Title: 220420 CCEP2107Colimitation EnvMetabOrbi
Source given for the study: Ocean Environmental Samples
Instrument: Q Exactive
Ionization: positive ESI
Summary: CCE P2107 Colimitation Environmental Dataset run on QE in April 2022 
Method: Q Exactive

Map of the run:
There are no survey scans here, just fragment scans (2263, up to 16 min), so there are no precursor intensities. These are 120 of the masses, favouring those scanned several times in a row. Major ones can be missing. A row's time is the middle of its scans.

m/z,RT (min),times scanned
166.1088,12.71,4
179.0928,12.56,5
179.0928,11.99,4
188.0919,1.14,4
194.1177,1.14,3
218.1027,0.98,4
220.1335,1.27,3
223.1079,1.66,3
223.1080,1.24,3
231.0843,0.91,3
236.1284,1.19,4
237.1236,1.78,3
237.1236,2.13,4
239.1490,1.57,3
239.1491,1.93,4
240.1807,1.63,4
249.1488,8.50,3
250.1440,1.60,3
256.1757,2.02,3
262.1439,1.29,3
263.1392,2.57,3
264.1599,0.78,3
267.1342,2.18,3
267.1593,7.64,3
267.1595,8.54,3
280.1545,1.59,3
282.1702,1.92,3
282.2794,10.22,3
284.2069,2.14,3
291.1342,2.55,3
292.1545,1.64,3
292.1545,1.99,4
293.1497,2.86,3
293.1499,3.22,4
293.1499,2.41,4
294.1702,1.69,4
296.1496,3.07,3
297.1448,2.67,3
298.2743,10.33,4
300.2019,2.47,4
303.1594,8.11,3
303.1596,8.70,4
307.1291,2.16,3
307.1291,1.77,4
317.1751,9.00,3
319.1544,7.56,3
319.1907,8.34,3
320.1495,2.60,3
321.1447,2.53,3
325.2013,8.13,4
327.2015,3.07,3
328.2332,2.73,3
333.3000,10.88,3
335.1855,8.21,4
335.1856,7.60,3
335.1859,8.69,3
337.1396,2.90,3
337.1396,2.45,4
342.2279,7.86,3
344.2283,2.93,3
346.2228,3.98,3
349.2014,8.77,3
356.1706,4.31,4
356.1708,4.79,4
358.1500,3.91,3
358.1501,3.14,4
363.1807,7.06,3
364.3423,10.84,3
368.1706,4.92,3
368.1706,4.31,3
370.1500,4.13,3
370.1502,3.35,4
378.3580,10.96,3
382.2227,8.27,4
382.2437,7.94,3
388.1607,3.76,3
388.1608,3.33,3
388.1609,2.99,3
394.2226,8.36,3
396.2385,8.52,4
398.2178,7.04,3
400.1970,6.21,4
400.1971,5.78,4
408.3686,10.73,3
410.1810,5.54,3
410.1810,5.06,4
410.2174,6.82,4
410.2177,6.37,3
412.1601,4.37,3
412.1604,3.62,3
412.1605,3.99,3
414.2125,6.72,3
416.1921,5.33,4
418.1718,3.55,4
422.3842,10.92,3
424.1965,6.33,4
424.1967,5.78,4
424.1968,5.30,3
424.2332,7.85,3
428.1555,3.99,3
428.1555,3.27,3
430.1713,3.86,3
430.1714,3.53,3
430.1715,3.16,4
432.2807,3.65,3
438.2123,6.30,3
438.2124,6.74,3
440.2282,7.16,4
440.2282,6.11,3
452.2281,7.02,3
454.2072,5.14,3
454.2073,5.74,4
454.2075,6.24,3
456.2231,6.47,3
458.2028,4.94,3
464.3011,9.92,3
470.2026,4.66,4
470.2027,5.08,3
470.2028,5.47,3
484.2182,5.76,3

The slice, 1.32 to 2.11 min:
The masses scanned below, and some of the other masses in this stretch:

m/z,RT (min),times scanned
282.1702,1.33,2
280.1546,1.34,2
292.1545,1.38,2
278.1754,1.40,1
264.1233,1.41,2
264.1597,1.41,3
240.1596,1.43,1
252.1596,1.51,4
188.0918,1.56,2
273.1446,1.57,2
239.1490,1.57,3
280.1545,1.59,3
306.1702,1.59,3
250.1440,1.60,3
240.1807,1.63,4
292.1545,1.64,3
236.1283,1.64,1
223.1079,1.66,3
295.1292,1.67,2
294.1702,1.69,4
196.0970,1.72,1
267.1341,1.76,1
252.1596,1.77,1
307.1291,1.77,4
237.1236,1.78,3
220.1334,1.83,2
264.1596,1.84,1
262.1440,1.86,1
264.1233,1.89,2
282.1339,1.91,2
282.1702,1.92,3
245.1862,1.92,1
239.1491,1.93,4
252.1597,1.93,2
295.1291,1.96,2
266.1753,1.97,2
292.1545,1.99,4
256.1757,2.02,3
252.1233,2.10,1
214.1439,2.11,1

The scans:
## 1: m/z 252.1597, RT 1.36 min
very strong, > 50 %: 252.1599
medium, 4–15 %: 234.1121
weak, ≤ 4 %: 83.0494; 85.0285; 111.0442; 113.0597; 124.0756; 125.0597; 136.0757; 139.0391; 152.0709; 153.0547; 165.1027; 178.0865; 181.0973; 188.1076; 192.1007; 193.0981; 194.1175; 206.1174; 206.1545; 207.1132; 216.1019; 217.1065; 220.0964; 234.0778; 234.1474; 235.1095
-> Tentative composition C14H22NO3+.

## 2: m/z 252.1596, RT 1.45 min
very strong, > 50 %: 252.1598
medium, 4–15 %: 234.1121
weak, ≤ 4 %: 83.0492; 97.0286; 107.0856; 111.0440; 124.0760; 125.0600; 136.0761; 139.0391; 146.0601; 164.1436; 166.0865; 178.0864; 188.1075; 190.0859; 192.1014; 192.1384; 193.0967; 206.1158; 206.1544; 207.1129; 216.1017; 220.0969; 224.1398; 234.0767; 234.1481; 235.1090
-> Tentative composition C14H22NO3+.

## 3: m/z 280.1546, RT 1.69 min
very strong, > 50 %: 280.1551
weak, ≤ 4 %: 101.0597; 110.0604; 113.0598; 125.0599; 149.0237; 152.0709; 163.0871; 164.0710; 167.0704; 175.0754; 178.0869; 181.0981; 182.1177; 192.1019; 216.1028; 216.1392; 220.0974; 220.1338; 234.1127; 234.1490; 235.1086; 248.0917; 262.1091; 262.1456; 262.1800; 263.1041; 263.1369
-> Tentative composition C15H22NO4+. Estimated probability 0.86.
Assigned peaks: 101.0597: C5H9O2+ (C10H13NO2 lost); 110.0604: C6H8NO+ (C9H14O3 lost); 113.0598: C6H9O2+ (C9H13NO2 lost); 125.0599: C7H9O2+ (C8H13NO2 lost); 149.0237: C8H5O3+ (C7H17NO lost); 152.0709: C8H10NO2+ (C7H12O2 lost); 164.0710: C9H10NO2+ (C6H12O2 lost); 167.0704: C9H11O3+ (C6H11NO lost); 175.0754: C11H11O2+ (C4H11NO2 lost); 178.0869: C10H12NO2+ (C5H10O2 lost); 182.1177: C10H16NO2+ (C5H6O2 lost); 192.1019: C11H14NO2+ (C4H8O2 lost); 216.1028: C13H14NO2+; 216.1392: C14H18NO+ (CH2O2 + H2O lost); 220.0974: C12H14NO3+ (C3H8O lost); 220.1338: C13H18NO2+ (C2H4O2 lost); 234.1127: C13H16NO3+ (C2H6O lost); 234.1490: C14H20NO2+ (CH2O2 lost); 280.1551: C15H22NO4+ (precursor)

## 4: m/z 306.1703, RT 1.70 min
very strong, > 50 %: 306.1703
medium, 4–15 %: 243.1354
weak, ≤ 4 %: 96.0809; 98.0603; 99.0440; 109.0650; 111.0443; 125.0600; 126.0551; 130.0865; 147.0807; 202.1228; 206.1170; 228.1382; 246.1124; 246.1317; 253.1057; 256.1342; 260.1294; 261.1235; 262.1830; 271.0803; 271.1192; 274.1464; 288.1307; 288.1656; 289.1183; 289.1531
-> Tentative composition C17H24NO4+.

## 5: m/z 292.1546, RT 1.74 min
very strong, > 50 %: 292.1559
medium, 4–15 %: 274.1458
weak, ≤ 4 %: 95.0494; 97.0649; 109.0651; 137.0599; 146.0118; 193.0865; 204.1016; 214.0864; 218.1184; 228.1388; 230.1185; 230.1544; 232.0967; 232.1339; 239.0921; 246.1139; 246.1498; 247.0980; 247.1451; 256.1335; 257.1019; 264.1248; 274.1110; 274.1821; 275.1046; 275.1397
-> Tentative composition C16H22NO4+. Estimated probability 0.88.
Assigned peaks: 95.0494: C6H7O+ (C10H15NO3 lost); 97.0649: C6H9O+ (C10H13NO3 lost); 109.0651: C7H9O+ (C9H13NO3 lost); 137.0599: C8H9O2+ (C8H13NO2 lost); 193.0865: C11H13O3+ (C5H9NO lost); 204.1016: C12H14NO2+ (C4H8O2 lost); 214.0864: C13H12NO2+; 218.1184: C13H16NO2+ (C3H6O2 lost); 228.1388: C15H18NO+ (CH2O2 + H2O lost); 230.1185: C14H16NO2+ (C2H6O2 lost); 230.1544: C15H20NO+ (CH2O3 lost); 232.0967: C13H14NO3+ (C3H8O lost); 232.1339: C14H18NO2+ (C2H4O2 lost); 246.1498: C15H20NO2+ (CH2O2 lost); 256.1335: C16H18NO2+ (2 H2O lost); 292.1559: C16H22NO4+ (precursor)
Chance of each structure for C16H21NO4 [M+H]+: 4-cyano-4-(3,4-dimethoxyphenyl)-5-methylhexanoic acid, COc1ccc(C(C#N)(CCC(=O)O)C(C)C)cc1OC (0.18); Cc1cc(C(=O)O)c2c(c1)c(C(C)O)c(C)n2CCCO (0.04); other (0.78)

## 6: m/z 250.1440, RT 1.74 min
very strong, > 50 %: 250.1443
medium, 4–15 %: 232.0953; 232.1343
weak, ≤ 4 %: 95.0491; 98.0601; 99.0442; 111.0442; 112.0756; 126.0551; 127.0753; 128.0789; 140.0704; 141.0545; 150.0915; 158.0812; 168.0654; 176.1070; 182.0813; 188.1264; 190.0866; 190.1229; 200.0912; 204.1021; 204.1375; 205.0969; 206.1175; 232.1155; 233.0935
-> Ion formula C14H20NO3+; adduct and structure open. Estimated probability 0.97.
Assigned peaks: 95.0491: C6H7O+ (C8H13NO2 lost); 98.0601: C5H8NO+ (C9H12O2 lost); 99.0442: C5H7O2+ (C9H13NO lost); 111.0442: C6H7O2+ (C8H13NO lost); 112.0756: C6H10NO+ (C8H10O2 lost); 126.0551: C6H8NO2+ (C8H12O lost); 127.0753: C7H11O2+ (C7H9NO lost); 140.0704: C7H10NO2+ (C7H10O lost); 141.0545: C7H9O3+ (C7H11N lost); 150.0915: C9H12NO+ (C5H8O2 lost); 158.0812: C7H12NO3+ (C7H8 lost); 168.0654: C8H10NO3+ (C6H10 lost); 176.1070: C11H14NO+ (C3H6O2 lost); 182.0813: C9H12NO3+ (C5H8 lost); 190.0866: C11H12NO2+ (C3H8O lost); 190.1229: C12H16NO+ (C2H4O2 lost); 204.1021: C12H14NO2+ (C2H6O lost); 206.1175: C12H16NO2+ (C2H4O lost); 232.1343: C14H18NO2+ (H2O lost); 250.1443: C14H20NO3+ (precursor)

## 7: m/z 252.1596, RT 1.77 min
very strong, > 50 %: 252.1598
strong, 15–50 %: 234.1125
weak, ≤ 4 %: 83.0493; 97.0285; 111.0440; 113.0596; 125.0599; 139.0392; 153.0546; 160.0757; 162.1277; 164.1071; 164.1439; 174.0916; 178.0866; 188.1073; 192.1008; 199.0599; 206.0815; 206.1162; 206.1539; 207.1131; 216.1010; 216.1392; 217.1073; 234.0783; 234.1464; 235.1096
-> Tentative composition C14H22NO3+.

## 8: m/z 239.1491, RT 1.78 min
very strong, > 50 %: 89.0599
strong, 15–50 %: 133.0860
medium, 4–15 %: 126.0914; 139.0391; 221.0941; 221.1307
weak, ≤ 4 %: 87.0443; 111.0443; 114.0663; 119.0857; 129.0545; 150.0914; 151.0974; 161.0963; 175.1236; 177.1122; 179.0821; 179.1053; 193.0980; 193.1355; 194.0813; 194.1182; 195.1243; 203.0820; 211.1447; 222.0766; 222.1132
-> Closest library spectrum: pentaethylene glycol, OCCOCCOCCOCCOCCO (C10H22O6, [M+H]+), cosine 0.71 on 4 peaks; too weak to name it. Tentative formulas, best first: C10H23O6+, score 0.45. Fragments with one fitting formula: 133.0860 C6H13O3+, 126.0914 C7H12NO+, 89.0599 C4H9O2+. Possible markers: 133.0860 (polyethylene glycol unit), 89.0599 (polyethylene glycol unit).

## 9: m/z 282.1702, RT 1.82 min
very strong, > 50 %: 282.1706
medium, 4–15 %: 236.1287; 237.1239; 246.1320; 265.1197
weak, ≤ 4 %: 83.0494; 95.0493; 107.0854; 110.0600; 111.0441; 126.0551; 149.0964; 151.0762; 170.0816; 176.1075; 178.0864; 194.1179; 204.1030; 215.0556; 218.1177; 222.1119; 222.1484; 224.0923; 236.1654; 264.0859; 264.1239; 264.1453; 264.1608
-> Likely formula C15H23NO4 ([M+H]+, ion C15H24NO4+). Estimated probability 0.87.
Assigned peaks: 83.0494: C5H7O+ (C10H17NO3 lost); 95.0493: C6H7O+ (C9H17NO3 lost); 107.0854: C8H11+ (C7H13NO4 lost); 110.0600: C6H8NO+ (C9H16O3 lost); 111.0441: C6H7O2+ (C9H17NO2 lost); 126.0551: C6H8NO2+ (C9H16O2 lost); 149.0964: C10H13O+ (C5H11NO3 lost); 151.0762: C9H11O2+ (C6H13NO2 lost); 170.0816: C8H12NO3+ (C7H12O lost); 176.1075: C11H14NO+ (C4H10O3 lost); 178.0864: C10H12NO2+ (C5H12O2 lost); 194.1179: C11H16NO2+ (C4H8O2 lost); 204.1030: C12H14NO2+; 218.1177: C13H16NO2+; 222.1119: C12H16NO3+ (C3H8O lost); 222.1484: C13H20NO2+ (C2H4O2 lost); 224.0923: C11H14NO4+ (C4H10 lost); 236.1287: C13H18NO3+ (C2H6O lost); 236.1654: C14H22NO2+ (CH2O2 lost); 282.1706: C15H24NO4+ (precursor)

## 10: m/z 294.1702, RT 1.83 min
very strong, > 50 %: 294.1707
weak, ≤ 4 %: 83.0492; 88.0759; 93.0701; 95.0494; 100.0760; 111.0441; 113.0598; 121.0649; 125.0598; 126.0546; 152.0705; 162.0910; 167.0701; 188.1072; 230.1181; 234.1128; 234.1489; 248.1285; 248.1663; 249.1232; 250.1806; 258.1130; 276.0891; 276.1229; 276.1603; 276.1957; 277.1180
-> Tentative composition C16H24NO4+. Estimated probability 0.81.
Assigned peaks: 83.0492: C5H7O+; 88.0759: C4H10NO+; 93.0701: C7H9+; 95.0494: C6H7O+ (C10H17NO3 lost); 100.0760: C5H10NO+ (C11H14O3 lost); 111.0441: C6H7O2+ (C10H17NO2 lost); 113.0598: C6H9O2+ (C10H15NO2 lost); 121.0649: C8H9O+ (C8H15NO3 lost); 125.0598: C7H9O2+ (C9H15NO2 lost); 126.0546: C6H8NO2+ (C10H16O2 lost); 152.0705: C8H10NO2+ (C8H14O2 lost); 162.0910: C10H12NO+ (C6H12O3 lost); 167.0701: C9H11O3+ (C7H13NO lost); 188.1072: C12H14NO+ (C4H10O3 lost); 230.1181: C14H16NO2+; 234.1128: C13H16NO3+ (C3H8O lost); 234.1489: C14H20NO2+ (C2H4O2 lost); 248.1285: C14H18NO3+ (C2H6O lost); 250.1806: C15H24NO2+ (CO2 lost); 276.1603: C16H22NO3+ (H2O lost); 294.1707: C16H24NO4+ (precursor)

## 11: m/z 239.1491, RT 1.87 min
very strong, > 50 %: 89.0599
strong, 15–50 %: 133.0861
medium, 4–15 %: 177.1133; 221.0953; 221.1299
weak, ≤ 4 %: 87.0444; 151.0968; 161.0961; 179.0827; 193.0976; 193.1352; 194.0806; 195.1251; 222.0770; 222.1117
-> [M+H]+ of C10H22O6, probably pentaethylene glycol, OCCOCCOCCOCCOCCO. Estimated probability 0.77. Likely class: Organooxygen compounds.
Assigned peaks: 89.0599: C4H9O2+ (*CCOCCO); 133.0861: C6H13O3+ (*CCOCCOCCO); 177.1133: C8H17O4+ (*CCOCCOCCOCCO)
Chance of each structure for C10H22O6 [M+H]+: pentaethylene glycol, OCCOCCOCCOCCOCCO (0.77); other (0.23)

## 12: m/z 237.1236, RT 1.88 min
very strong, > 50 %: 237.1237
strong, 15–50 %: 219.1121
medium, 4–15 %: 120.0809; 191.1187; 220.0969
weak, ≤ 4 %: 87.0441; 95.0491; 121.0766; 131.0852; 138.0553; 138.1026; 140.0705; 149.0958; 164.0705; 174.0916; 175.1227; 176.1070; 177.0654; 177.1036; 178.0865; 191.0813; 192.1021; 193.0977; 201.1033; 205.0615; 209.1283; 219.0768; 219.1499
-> Ion formula C12H17N2O3+; adduct and structure open.

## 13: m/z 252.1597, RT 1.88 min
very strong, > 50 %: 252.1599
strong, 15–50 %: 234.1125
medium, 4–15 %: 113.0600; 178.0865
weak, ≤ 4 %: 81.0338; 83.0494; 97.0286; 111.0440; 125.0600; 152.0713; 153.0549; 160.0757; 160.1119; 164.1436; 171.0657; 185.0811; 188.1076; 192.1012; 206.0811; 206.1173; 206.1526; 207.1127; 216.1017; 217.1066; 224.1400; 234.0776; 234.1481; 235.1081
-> Tentative composition C14H22NO3+.

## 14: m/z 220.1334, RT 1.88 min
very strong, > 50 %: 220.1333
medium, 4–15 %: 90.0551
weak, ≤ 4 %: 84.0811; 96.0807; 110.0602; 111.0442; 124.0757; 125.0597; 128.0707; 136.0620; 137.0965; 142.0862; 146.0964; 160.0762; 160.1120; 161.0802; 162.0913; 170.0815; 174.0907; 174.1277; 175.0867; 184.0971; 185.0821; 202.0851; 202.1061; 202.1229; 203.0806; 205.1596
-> Likely formula C13H17NO2 ([M+H]+, ion C13H18NO2+). Estimated probability 0.84.
Assigned peaks: 84.0811: C5H10N+ (C8H8O2 lost); 90.0551: C3H8NO2+ (C10H10 lost); 96.0807: C6H10N+ (C7H8O2 lost); 110.0602: C6H8NO+ (C7H10O lost); 111.0442: C6H7O2+ (C7H11N lost); 124.0757: C7H10NO+ (C6H8O lost); 125.0597: C7H9O2+ (C6H9N lost); 128.0707: C6H10NO2+ (C7H8 lost); 137.0965: C9H13O+ (C4H5NO lost); 142.0862: C7H12NO2+ (C6H6 lost); 146.0964: C10H12N+ (C3H6O2 lost); 160.0762: C10H10NO+ (C3H8O lost); 160.1120: C11H14N+ (C2H4O2 lost); 162.0913: C10H12NO+ (C3H6O lost); 174.0907: C11H12NO+ (C2H6O lost); 174.1277: C12H16N+ (CH2O2 lost); 202.1229: C13H16NO+ (H2O lost); 220.1333: C13H18NO2+ (precursor)

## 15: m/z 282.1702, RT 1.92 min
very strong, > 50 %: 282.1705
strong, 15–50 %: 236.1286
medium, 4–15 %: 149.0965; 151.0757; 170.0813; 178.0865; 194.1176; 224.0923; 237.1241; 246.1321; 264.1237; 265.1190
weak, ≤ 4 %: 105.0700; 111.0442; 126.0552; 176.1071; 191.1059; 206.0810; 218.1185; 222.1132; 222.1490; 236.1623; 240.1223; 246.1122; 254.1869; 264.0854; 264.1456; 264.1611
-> Likely formula C15H23NO4 ([M+H]+, ion C15H24NO4+). Estimated probability 0.88.
Assigned peaks: 105.0700: C8H9+ (C7H15NO4 lost); 111.0442: C6H7O2+ (C9H17NO2 lost); 126.0552: C6H8NO2+ (C9H16O2 lost); 149.0965: C10H13O+ (C5H11NO3 lost); 151.0757: C9H11O2+ (C6H13NO2 lost); 170.0813: C8H12NO3+ (C7H12O lost); 176.1071: C11H14NO+ (C4H10O3 lost); 178.0865: C10H12NO2+ (C5H12O2 lost); 191.1059: C12H15O2+ (C3H9NO2 lost); 194.1176: C11H16NO2+ (C4H8O2 lost); 218.1185: C13H16NO2+; 222.1132: C12H16NO3+ (C3H8O lost); 222.1490: C13H20NO2+ (C2H4O2 lost); 224.0923: C11H14NO4+ (C4H10 lost); 236.1286: C13H18NO3+ (C2H6O lost); 282.1705: C15H24NO4+ (precursor)

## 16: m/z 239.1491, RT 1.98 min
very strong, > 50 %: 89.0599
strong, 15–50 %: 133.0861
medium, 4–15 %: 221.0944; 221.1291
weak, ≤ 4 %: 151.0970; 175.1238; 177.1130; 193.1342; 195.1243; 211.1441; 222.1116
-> [M+H]+ of C10H22O6, probably pentaethylene glycol, OCCOCCOCCOCCOCCO. Estimated probability 0.78. Likely class: Organooxygen compounds.
Assigned peaks: 89.0599: C4H9O2+ (*CCOCCO); 133.0861: C6H13O3+ (*CCOCCOCCO)
Chance of each structure for C10H22O6 [M+H]+: pentaethylene glycol, OCCOCCOCCOCCOCCO (0.78); other (0.22)

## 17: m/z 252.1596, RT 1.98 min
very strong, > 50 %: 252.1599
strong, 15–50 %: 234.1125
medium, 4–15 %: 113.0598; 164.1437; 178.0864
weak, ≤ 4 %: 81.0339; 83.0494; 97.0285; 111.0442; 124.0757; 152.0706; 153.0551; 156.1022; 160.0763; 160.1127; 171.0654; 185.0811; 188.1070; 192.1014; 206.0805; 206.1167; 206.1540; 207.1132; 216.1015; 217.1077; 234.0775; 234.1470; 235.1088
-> Tentative composition C14H22NO3+.

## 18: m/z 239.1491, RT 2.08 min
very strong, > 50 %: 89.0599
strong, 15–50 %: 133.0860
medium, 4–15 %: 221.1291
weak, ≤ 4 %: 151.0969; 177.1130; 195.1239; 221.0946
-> [M+H]+ of C10H22O6, probably pentaethylene glycol, OCCOCCOCCOCCOCCO. Estimated probability 0.90. Likely class: Organooxygen compounds.
Assigned peaks: 89.0599: C4H9O2+ (*CCOCCO); 133.0860: C6H13O3+ (*CCOCCOCCO)
Chance of each structure for C10H22O6 [M+H]+: pentaethylene glycol, OCCOCCOCCOCCOCCO (0.90); other (0.10)

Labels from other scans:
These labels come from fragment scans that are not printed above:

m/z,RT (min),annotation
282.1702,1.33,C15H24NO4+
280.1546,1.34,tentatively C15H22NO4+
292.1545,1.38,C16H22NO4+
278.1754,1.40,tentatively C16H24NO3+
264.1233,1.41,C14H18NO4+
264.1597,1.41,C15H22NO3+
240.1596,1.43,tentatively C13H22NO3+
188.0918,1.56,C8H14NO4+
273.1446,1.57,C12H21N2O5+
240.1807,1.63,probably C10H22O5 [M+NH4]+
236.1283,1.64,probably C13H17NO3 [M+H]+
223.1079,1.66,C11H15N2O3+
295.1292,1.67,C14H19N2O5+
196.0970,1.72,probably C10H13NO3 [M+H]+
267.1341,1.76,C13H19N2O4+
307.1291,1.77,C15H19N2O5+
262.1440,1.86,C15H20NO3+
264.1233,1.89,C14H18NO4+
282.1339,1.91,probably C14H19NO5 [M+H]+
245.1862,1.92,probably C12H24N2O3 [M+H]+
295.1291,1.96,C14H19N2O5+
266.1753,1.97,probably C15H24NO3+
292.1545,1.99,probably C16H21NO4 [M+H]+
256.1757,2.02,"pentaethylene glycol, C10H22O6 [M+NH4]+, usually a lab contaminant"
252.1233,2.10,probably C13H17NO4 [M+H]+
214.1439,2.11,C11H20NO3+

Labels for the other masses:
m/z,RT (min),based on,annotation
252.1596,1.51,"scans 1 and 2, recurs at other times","tentatively C14H22NO3+ (perhaps background, or a peak's tail)"
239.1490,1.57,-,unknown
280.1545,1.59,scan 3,tentatively C15H22NO4+
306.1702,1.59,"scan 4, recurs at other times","tentatively C17H24NO4+ (perhaps background, or a peak's tail)"
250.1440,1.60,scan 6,C14H20NO3+
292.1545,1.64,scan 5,tentatively C16H22NO4+
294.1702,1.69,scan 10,tentatively C16H24NO4+
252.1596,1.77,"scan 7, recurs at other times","tentatively C14H22NO3+ (perhaps background, or a peak's tail)"
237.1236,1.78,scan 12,probably C12H17N2O3+
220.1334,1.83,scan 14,probably C13H17NO2 [M+H]+
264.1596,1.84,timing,probably [M+H-H2O]+ of the molecule that gives 282.1702 (C15H23NO4)
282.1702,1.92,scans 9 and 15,probably C15H23NO4 [M+H]+
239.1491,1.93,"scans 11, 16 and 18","likely pentaethylene glycol, C10H22O6 [M+H]+, usually a lab contaminant"
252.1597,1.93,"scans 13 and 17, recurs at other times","tentatively C14H22NO3+ (perhaps background, or a peak's tail)"

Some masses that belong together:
- At 1.92 min, 2 masses probably come from one molecule, C15H23NO4: 282.1702 [M+H]+ and 264.1596 [M+H-H2O]+.